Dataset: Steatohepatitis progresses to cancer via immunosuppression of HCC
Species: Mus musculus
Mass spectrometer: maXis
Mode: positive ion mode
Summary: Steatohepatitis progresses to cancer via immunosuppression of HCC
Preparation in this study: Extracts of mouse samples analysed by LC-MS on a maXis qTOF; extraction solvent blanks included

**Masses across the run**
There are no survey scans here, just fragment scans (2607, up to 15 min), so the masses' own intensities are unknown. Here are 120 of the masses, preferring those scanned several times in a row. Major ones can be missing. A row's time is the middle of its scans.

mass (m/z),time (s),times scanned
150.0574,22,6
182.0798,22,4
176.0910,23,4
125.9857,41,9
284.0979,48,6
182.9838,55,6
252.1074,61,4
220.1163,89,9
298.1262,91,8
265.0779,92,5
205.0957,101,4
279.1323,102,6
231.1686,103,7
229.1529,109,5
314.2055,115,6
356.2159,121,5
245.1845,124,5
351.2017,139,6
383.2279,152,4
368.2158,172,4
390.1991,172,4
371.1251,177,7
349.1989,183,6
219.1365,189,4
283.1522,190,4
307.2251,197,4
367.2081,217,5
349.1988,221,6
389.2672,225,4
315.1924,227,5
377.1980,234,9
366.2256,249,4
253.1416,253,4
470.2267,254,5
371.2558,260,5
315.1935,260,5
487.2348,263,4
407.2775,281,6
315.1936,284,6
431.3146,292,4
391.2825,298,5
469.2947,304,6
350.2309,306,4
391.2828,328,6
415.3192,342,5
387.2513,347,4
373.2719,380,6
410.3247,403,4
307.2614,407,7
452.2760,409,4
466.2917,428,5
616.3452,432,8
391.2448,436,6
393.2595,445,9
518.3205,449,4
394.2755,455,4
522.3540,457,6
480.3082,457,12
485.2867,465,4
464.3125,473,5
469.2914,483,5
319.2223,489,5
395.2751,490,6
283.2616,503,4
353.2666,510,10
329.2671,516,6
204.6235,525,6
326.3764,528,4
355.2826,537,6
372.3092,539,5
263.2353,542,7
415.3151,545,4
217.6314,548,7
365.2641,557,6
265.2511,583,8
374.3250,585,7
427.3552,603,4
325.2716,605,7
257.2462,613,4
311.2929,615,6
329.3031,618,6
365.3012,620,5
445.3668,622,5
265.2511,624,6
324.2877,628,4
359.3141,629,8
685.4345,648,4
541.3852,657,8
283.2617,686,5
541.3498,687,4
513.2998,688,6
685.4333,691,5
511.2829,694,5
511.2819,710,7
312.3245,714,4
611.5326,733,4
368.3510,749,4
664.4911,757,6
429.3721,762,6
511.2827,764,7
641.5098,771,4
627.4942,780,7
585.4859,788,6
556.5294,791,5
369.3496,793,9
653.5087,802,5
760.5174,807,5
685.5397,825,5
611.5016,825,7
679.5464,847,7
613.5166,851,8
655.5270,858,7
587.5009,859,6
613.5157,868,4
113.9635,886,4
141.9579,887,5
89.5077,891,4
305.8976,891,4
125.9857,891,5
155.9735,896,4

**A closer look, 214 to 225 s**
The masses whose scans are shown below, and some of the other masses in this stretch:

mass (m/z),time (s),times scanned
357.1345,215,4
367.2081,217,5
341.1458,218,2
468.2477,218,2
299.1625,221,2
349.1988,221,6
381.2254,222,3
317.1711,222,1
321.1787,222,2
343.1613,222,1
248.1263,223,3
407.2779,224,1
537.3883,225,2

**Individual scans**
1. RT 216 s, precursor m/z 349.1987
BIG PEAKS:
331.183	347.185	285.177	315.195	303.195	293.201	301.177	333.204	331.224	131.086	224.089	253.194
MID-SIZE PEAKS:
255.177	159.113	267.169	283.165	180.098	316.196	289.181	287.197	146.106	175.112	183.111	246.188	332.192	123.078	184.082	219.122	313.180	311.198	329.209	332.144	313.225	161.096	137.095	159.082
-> Losses from the precursor: HCl to 313.225, 2 H2O to 313.180, CH2O2 to 303.195.

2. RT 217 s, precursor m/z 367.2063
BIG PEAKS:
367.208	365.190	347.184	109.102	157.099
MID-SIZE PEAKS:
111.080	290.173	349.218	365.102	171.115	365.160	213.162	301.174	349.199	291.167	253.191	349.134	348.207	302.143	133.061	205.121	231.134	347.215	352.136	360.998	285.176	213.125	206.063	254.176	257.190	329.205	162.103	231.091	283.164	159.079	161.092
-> Tentative composition C20H31O6+. A better scan would help confirm this.

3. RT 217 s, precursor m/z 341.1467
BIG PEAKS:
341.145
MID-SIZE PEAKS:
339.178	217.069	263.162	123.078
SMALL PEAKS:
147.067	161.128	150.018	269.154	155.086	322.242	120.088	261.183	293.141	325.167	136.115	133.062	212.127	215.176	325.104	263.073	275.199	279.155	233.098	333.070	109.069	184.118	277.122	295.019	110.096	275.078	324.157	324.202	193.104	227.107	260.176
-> Tentative composition C17H22N2NaO4+. Another ion of the same compound would help confirm this.

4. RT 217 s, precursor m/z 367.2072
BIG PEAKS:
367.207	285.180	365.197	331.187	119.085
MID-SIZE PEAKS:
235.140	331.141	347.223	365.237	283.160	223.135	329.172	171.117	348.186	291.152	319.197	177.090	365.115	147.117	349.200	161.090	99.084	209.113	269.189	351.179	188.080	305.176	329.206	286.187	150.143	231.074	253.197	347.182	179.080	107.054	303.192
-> Tentative composition C20H31O6+. A better scan would help confirm this.

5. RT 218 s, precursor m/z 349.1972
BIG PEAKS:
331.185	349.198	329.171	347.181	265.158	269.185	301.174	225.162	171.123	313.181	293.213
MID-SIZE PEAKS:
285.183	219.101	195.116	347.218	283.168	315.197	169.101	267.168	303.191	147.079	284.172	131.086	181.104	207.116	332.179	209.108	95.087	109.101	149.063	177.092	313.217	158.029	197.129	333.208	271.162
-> Tentative composition C20H29O5+.

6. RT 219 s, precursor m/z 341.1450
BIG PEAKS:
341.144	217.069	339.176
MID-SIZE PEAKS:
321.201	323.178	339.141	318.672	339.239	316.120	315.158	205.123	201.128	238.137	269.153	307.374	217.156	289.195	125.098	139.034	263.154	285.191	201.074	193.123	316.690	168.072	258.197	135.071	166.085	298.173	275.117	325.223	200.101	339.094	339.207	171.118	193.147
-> Tentative composition C17H22N2NaO4+. Another ion of the same compound would help confirm this.

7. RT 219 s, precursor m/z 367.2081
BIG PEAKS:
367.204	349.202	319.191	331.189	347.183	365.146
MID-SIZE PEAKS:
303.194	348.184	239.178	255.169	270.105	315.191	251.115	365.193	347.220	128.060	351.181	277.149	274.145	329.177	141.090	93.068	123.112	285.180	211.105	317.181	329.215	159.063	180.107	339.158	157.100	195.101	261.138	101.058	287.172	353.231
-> Losses from the precursor: 2 H2O to 331.189, CH2O2 + H2O to 303.194.

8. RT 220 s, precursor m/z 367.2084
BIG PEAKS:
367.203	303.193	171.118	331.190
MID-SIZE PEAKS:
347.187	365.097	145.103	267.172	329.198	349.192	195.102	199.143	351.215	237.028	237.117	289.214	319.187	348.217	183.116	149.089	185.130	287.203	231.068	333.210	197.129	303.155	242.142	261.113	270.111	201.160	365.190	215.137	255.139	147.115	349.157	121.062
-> Losses from the precursor: 2 H2O to 331.190, CH2O2 + H2O to 303.193.

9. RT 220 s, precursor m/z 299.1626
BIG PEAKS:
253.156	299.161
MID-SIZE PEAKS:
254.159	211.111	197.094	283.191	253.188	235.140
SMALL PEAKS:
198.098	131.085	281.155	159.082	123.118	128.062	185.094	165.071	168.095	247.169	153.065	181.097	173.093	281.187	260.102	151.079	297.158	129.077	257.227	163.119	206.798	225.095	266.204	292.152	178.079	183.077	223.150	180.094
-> C19H23O3+; most likely C19H22O3 as [M+H]+. No structure assigned. Estimated probability 0.77.
Peaks:
  m/z 123.118 C9H15+
  m/z 131.085 C10H11+
  m/z 185.094 C13H13O+
  m/z 197.094 C14H13O+
  m/z 211.111 C15H15O+ (C4H8O2 lost)
  m/z 253.156 C18H21O+ (CH2O2 lost)
  m/z 281.155 C19H21O2+ (H2O lost)
Chance of each structure for C19H22O3 [M+H]+:
  0.31 Doisynoestrol, CCC1c2ccc3cc(OC)ccc3c2CCC1(C)C(=O)O
  0.69 something else

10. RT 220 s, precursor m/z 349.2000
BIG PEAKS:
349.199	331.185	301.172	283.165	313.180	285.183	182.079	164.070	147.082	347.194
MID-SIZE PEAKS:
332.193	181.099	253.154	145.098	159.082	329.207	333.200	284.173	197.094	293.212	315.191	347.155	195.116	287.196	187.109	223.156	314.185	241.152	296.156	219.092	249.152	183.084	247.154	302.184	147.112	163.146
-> Tentative composition C20H29O5+. Some main peaks are unassigned, so the spectrum may be mixed.

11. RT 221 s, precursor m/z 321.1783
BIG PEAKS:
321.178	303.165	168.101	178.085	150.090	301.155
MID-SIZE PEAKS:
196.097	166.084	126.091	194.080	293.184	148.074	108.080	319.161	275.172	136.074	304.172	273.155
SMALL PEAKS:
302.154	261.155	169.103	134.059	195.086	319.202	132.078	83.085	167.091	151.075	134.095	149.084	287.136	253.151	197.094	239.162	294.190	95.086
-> C17H25N2O4+; most likely C17H24N2O4 as [M+H]+. No structure assigned. Estimated probability 0.96.
Peaks:
  m/z 83.085 C6H11+
  m/z 95.086 C7H11+
  m/z 108.080 C7H10N+
  m/z 126.091 C7H12NO+
  m/z 134.059 C8H8NO+
  m/z 134.095 C9H12N+
  m/z 136.074 C8H10NO+
  m/z 148.074 C9H10NO+
  m/z 150.090 C9H12NO+
  m/z 151.075 C9H11O2+
  m/z 168.101 C9H14NO2+
  m/z 178.085 C10H12NO2+
  m/z 194.080 C10H12NO3+
  m/z 196.097 C10H14NO3+
  m/z 197.094 C14H13O+
  m/z 239.162 C14H23O3+ (C3H2N2O lost)
  m/z 275.172 C16H23N2O2+ (CH2O2 lost)
  m/z 287.136 C16H19N2O3+
  m/z 293.184 C16H25N2O3+ (CO lost)
  m/z 321.178 C17H25N2O4+ (precursor)

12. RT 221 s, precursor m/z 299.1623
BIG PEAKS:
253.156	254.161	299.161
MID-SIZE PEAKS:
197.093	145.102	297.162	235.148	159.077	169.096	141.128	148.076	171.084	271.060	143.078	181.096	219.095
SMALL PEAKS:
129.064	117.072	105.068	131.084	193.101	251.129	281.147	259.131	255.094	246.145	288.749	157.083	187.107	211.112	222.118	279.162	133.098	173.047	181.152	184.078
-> Ion formula C19H23O3+; adduct and structure open.

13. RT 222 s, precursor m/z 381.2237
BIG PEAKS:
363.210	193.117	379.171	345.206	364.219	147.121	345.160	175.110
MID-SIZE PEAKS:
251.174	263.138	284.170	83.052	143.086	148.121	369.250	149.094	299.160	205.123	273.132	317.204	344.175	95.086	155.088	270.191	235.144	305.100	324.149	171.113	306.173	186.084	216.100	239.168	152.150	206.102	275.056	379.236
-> Tentative composition C21H33O6+. A better scan would help confirm this. Some main peaks are unassigned, so the spectrum may be mixed.

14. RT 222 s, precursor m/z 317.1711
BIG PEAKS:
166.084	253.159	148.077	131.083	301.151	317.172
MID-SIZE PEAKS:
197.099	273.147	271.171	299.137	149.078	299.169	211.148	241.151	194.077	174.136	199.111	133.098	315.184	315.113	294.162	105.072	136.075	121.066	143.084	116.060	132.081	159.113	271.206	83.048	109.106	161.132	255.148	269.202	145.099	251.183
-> Tentative composition C19H25O4+. Another ion of the same compound would help confirm this. Some main peaks are unassigned, so the spectrum may be mixed.

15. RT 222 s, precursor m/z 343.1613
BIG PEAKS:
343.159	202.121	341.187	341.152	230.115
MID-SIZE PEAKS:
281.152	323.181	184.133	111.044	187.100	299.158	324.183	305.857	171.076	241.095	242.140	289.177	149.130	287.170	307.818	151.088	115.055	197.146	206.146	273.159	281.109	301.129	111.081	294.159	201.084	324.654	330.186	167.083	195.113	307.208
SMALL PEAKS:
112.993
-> Elutes with scan 11, and the two masses fit one molecule, C17H24N2O4, as [M+H]+ there and [M+Na]+ here. That would make the ion C17H24N2NaO4+.
Peaks:
  m/z 111.044 C6H7O2+
  m/z 111.081 C7H11O+
  m/z 115.055 C9H7+
  m/z 184.133 C10H18NO2+
  m/z 287.170 C15H24N2NaO2+ (C2O2 lost)
  m/z 343.159 C17H24N2NaO4+ (precursor)

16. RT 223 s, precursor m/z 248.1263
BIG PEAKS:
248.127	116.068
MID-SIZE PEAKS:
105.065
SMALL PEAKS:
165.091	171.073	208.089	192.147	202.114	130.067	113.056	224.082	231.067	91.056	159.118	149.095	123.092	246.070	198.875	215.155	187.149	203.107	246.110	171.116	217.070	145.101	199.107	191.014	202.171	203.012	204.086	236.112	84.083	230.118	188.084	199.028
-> Ion formula C14H18NO3+; adduct and structure open. A better scan would help confirm this.

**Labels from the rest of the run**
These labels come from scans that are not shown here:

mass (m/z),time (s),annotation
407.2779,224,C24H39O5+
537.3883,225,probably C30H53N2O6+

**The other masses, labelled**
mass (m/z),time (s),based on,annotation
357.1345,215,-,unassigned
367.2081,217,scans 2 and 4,tentatively C20H31O6+
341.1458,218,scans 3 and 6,tentatively C17H22N2NaO4+
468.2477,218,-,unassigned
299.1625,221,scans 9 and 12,probably C19H22O3 [M+H]+
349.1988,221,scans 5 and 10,tentatively C20H29O5+
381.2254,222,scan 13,tentatively C21H33O6+ (the spectrum may be mixed)
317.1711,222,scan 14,tentatively C19H25O4+ (the spectrum may be mixed)
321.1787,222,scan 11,probably C17H24N2O4 [M+H]+
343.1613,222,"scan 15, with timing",probably [M+Na]+ of the molecule that gives 321.1787 (C17H24N2O4)
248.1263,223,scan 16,probably C14H18NO3+

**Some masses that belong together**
- At 222 s, 2 masses probably come from one molecule, C17H24N2O4: 321.1787 [M+H]+ and 343.1613 [M+Na]+.